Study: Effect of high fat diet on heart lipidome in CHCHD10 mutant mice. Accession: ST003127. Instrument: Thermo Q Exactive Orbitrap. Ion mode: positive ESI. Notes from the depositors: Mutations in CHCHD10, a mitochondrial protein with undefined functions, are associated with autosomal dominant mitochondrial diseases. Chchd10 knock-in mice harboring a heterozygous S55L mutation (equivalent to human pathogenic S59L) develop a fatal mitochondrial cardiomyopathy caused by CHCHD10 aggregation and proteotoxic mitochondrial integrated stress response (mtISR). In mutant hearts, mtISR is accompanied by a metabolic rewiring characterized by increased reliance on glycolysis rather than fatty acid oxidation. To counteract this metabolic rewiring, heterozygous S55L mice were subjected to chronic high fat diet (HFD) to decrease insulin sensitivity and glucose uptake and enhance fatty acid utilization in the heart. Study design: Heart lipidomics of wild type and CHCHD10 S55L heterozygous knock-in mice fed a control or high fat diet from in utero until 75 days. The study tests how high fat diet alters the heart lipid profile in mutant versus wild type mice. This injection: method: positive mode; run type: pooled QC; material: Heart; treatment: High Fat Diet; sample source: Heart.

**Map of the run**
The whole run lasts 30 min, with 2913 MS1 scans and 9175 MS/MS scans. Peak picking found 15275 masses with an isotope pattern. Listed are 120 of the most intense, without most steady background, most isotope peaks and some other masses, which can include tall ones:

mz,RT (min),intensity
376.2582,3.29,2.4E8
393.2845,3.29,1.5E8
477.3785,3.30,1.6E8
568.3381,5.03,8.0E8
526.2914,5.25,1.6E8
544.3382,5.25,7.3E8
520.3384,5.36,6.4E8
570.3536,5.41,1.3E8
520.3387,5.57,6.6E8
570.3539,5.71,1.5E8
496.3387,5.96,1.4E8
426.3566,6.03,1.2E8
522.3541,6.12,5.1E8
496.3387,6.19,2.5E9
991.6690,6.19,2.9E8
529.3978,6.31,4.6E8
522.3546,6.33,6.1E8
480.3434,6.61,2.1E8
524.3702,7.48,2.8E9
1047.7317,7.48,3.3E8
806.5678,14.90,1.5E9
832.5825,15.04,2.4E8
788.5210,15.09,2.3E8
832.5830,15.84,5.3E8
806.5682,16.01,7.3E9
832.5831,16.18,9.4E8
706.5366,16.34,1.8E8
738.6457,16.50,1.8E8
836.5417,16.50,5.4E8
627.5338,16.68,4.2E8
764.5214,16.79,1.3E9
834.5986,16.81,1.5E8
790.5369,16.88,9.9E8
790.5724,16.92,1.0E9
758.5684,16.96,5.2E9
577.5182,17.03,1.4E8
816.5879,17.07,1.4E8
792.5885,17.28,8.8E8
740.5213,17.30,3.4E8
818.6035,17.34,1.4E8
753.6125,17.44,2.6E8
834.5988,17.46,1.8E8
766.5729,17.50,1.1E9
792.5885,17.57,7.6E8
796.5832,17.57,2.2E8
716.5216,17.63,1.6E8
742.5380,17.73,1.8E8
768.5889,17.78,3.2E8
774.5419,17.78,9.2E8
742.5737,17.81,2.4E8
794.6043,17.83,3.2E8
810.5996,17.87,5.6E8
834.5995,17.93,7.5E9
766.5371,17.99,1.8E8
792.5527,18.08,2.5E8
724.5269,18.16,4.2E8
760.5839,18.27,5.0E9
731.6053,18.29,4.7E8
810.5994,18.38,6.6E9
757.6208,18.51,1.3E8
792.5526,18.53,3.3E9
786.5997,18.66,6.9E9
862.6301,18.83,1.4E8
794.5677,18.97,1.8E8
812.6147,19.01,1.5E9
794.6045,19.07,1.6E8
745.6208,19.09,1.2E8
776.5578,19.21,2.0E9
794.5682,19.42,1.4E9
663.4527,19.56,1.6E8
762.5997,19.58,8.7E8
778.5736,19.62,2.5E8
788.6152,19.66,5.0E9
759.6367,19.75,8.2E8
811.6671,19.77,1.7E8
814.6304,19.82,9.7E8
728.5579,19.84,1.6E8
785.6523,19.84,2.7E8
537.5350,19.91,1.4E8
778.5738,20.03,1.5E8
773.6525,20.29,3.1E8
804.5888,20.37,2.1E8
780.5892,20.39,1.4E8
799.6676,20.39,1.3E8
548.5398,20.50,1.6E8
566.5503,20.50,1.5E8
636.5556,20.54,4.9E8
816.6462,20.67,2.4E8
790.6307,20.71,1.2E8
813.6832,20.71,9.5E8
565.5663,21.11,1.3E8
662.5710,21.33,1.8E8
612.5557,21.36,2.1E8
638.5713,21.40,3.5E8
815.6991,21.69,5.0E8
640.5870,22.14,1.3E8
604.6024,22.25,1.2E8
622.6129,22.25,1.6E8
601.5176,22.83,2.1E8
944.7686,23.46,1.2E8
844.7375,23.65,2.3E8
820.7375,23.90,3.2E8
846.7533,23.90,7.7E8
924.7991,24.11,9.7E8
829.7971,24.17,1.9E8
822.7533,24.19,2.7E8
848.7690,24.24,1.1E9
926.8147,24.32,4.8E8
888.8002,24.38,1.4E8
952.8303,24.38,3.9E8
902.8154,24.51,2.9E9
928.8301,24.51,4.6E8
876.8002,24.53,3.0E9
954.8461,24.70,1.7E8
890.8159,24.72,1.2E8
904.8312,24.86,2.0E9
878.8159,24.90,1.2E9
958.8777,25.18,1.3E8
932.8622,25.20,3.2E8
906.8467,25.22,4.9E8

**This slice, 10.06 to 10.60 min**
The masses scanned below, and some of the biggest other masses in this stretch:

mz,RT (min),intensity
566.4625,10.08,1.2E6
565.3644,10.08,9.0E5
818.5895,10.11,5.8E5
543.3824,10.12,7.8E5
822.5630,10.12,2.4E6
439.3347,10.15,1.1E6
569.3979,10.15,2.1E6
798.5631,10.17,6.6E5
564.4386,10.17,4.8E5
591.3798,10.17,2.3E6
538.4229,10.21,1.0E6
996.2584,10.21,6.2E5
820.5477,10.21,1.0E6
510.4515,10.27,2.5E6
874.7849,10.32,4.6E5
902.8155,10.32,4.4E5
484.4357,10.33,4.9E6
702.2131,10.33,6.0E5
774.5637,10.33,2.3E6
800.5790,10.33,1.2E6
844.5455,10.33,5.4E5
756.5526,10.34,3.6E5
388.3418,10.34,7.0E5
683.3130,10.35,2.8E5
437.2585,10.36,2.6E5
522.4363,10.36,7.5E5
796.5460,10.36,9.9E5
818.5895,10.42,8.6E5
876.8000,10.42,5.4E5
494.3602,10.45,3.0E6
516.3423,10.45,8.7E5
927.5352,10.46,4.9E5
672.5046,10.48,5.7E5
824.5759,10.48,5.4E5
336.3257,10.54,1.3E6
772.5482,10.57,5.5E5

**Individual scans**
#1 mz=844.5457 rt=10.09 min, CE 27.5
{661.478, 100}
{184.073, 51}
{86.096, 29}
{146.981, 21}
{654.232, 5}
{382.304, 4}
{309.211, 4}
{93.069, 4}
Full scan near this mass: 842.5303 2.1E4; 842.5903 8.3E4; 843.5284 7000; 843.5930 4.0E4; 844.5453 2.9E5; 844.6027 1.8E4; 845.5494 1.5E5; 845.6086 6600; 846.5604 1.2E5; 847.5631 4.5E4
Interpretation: Probably PC 38:6;O, C46H80NO9P, as [M+Na]+. Confidence 0.75.
Assigned peaks:
- m/z 86.096 C5H12N+
- m/z 146.981 C2H5NaO4P+

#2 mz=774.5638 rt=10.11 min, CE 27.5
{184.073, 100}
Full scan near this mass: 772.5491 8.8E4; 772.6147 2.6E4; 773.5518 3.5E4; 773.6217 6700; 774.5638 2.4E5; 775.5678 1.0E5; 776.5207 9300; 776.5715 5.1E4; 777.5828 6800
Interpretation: Ion C42H81NO9P+, likely [M+H]+ of C42H80NO9P; structure open. Confidence 0.80. Class: Glycerophospholipids.

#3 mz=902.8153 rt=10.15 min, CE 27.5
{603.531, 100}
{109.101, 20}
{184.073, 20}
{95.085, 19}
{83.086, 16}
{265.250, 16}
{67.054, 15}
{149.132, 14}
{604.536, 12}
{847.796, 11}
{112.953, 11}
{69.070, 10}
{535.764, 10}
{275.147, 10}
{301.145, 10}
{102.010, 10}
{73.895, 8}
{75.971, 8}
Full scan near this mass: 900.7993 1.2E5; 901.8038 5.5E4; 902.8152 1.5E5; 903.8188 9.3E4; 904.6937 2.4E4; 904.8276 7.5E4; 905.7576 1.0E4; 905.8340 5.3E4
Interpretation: Level 3: TG 54:3 | C57H104O6 | [M+NH4]+. Only the total of carbons and double bonds is known.
Assigned peaks:
- m/z 67.054 C5H7+
- m/z 69.070 C5H9+
- m/z 83.086 C6H11+
- m/z 95.085 C7H11+
- m/z 109.101 C8H13+
- m/z 149.132 C11H17+

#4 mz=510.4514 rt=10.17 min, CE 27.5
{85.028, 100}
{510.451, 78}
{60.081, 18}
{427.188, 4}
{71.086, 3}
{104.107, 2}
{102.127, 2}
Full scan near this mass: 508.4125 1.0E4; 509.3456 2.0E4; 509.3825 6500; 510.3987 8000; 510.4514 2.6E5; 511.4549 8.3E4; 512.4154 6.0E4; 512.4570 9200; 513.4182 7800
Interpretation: The ion is C31H60NO4+. Confidence 0.98. Class: Fatty Acyls.
Assigned peaks:
- m/z 60.081 C3H10N+
- m/z 85.028 C4H5O2+
- m/z 510.451 C31H60NO4+ (precursor)

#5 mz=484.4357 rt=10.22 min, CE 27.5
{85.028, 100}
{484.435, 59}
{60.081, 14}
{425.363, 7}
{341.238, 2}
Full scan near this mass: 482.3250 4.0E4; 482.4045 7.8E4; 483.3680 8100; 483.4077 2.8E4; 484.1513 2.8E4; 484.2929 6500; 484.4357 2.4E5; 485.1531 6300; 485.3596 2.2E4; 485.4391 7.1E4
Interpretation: Level 3: CAR 22:0 | C29H57NO4 | [M+H]+.
Assigned peaks:
- m/z 60.081 C3H10N+
- m/z 85.028 C4H5O2+
- m/z 425.363 C26H49O4+
- m/z 484.435 C29H58NO4+ (precursor)

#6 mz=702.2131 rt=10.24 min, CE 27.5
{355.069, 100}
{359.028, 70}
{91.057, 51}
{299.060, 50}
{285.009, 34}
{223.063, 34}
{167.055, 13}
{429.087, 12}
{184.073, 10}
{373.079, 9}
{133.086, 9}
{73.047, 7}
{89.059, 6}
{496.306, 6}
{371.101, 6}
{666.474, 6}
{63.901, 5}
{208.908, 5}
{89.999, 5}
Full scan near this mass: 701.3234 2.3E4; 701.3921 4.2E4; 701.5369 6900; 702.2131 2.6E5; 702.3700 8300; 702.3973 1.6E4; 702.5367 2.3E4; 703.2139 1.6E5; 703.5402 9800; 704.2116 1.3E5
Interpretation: Reads as siloxane background ion. Confidence 0.95.

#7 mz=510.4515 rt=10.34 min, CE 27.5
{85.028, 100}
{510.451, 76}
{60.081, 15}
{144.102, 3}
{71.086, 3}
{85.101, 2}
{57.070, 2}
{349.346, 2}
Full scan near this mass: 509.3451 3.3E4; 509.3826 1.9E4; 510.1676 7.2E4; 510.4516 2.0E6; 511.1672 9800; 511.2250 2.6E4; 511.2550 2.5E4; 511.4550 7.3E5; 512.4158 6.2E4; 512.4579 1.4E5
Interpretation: Fragments are those of a acylcarnitine. Mass fits CAR 24:1, C31H59NO4, as [M+H]+. Double-bond position and branching are not determined.
Assigned peaks:
- m/z 60.081 C3H10N+
- m/z 85.028 C4H5O2+
- m/z 510.451 C31H60NO4+ (precursor)

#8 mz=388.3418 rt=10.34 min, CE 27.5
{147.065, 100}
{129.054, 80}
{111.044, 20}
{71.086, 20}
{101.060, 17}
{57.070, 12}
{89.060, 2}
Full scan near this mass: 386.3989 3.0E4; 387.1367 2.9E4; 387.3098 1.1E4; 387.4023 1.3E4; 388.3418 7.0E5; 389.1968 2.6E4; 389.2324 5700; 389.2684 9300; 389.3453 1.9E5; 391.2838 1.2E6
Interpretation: The ion is C22H46NO4+. Confidence 1.00. Class: Fatty Acyls.
Assigned peaks:
- m/z 57.070 C4H9+
- m/z 71.086 C5H11+
- m/z 101.060 C5H9O2+
- m/z 111.044 C6H7O2+
- m/z 129.054 C6H9O3+
- m/z 147.065 C6H11O4+

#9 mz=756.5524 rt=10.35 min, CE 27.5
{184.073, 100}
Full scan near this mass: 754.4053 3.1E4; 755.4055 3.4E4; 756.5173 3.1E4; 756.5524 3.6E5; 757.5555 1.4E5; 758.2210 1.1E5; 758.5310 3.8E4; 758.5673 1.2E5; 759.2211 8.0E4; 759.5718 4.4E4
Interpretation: Ion C42H79NO8P+, likely [M+H]+ of C42H78NO8P; structure open. Confidence 0.88. Class: Glycerophospholipids.

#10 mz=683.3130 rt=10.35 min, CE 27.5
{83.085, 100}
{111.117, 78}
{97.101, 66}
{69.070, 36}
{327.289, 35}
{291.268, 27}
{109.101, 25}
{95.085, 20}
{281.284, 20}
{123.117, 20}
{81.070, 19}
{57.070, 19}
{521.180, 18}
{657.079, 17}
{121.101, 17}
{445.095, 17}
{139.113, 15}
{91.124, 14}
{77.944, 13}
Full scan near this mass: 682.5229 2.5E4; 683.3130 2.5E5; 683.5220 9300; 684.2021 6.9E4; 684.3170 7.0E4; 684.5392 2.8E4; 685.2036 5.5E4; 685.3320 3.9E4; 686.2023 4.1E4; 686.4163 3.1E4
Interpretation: By mass alone: 123.117 C9H15+, 121.101 C9H13+, 111.117 C8H15+, 109.101 C8H13+, 97.101 C7H13+, 95.085 C7H11+, 83.085 C6H11+, 81.070 C6H9+, 69.070 C5H9+, 57.070 C4H9+.

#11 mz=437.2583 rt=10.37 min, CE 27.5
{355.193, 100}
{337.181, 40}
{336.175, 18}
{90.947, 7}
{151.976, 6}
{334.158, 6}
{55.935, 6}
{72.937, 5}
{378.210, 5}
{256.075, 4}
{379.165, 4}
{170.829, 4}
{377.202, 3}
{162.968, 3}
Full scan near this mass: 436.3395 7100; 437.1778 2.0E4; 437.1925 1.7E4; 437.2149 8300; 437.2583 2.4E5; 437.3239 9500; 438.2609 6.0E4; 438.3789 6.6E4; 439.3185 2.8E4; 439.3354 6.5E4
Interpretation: Formula candidates: C30H33N2O+, score 0.79. If right, neutral C30H32N2O, [M+H]+. If C30H33N2O+: fragment formulas: 336.175 C25H22N+, 334.158 C25H20N+.

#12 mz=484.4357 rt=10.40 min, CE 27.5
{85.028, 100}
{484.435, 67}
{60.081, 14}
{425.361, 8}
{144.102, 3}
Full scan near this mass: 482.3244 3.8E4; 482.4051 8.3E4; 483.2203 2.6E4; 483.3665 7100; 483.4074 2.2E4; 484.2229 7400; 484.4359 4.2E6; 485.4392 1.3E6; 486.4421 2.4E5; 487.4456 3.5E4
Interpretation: Lipid: CAR 22:0 (C29H57NO4, [M+H]+). Branching and the place of the chain on the backbone are not determined.
Assigned peaks:
- m/z 60.081 C3H10N+
- m/z 85.028 C4H5O2+
- m/z 425.361 C26H49O4+
- m/z 484.435 C29H58NO4+ (precursor)

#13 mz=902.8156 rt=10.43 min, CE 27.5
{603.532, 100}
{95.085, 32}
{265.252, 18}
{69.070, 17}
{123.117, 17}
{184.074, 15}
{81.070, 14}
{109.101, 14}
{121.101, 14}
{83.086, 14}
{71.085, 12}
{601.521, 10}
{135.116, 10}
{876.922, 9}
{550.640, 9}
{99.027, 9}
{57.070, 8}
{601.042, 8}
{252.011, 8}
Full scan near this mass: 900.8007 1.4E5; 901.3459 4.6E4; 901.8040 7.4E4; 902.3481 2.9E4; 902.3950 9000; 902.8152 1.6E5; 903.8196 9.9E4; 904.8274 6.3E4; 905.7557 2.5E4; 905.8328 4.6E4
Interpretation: [M+NH4]+ of TG 54:3, C57H104O6 (rule-based lipid annotation).
Assigned peaks:
- m/z 57.070 C4H9+
- m/z 69.070 C5H9+
- m/z 71.085 C5H11+
- m/z 81.070 C6H9+
- m/z 83.086 C6H11+
- m/z 95.085 C7H11+
- m/z 109.101 C8H13+
- m/z 121.101 C9H13+
- m/z 123.117 C9H15+
- m/z 135.116 C10H15+
- m/z 265.252 C18H33O+
- m/z 601.521 C39H69O4+
- m/z 603.532 C39H71O4+

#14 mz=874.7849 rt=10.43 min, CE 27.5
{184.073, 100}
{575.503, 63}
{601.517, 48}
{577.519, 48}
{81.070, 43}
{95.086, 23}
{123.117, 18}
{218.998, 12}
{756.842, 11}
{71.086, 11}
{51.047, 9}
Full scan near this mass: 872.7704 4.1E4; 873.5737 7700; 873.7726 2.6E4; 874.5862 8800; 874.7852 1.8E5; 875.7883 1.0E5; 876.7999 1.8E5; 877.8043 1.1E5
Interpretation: Level 3: TG 52:3 | C55H100O6 | [M+NH4]+. Only the total of carbons and double bonds is known.
Assigned peaks:
- m/z 71.086 C5H11+
- m/z 81.070 C6H9+
- m/z 95.086 C7H11+
- m/z 123.117 C9H15+
- m/z 575.503 C37H67O4+
- m/z 577.519 C37H69O4+
- m/z 601.517 C39H69O4+

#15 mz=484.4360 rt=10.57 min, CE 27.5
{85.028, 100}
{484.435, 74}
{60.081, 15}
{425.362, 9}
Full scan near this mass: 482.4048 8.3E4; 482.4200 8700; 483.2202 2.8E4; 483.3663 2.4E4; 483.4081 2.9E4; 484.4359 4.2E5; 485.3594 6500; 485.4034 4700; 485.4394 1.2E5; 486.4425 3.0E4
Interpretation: acylcarnitine; CAR 22:0; C29H57NO4; [M+H]+. The spectrum gives chain length, not branching or attachment site.
Assigned peaks:
- m/z 60.081 C3H10N+
- m/z 85.028 C4H5O2+
- m/z 425.362 C26H49O4+
- m/z 484.435 C29H58NO4+ (precursor)

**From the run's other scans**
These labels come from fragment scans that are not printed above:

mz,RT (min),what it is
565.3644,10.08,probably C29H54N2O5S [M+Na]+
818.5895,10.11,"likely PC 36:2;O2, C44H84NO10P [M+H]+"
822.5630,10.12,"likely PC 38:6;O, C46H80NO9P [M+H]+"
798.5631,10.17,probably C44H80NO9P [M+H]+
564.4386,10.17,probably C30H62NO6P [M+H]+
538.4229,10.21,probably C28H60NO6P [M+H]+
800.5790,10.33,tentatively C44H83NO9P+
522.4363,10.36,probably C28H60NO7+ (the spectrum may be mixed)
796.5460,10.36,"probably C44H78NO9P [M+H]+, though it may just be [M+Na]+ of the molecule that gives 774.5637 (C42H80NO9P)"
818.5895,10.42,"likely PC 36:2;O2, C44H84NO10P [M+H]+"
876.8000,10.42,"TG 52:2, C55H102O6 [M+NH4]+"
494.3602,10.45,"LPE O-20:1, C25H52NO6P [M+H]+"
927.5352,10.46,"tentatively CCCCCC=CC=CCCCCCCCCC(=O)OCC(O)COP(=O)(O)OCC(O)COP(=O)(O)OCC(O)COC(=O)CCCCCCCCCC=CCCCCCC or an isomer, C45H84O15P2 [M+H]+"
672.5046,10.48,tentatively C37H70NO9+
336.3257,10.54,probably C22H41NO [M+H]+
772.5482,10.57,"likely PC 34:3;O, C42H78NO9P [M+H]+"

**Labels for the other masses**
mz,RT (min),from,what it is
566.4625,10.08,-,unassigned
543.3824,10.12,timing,probably [M+H]+ of the molecule that gives 565.3644 (C29H54N2O5S)
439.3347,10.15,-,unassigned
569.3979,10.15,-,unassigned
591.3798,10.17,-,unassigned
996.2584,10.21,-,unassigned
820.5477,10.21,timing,probably [M+Na]+ of the molecule that gives 798.5631 (C44H80NO9P)
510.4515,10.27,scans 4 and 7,"CAR 24:1, C31H59NO4 [M+H]+"
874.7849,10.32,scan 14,"TG 52:3, C55H100O6 [M+NH4]+"
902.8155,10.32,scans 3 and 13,"TG 54:3, C57H104O6 [M+NH4]+"
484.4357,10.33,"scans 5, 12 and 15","CAR 22:0, C29H57NO4 [M+H]+"
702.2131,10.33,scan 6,probably a siloxane background ion
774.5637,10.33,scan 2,probably C42H80NO9P [M+H]+
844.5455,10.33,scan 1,"likely PC 38:6;O, C46H80NO9P [M+Na]+"
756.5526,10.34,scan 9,probably C42H78NO8P [M+H]+
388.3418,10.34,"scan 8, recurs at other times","C22H46NO4+ (perhaps background, or a peak's tail)"
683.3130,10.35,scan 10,unassigned
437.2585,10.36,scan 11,unassigned
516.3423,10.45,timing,probably [M+Na]+ of the molecule that gives 494.3602 (LPE O-20:1)
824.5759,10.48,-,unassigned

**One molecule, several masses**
- At 10.08 min, 2 masses probably come from one molecule, C29H54N2O5S: 565.3644 [M+Na]+ and 543.3824 [M+H]+.
- At 10.17 min, 2 masses probably come from one molecule, C44H80NO9P: 798.5631 [M+H]+ and 820.5477 [M+Na]+.
- At 10.45 min, 2 masses probably come from one molecule, LPE O-20:1 (C25H52NO6P): 494.3602 [M+H]+ and 516.3423 [M+Na]+.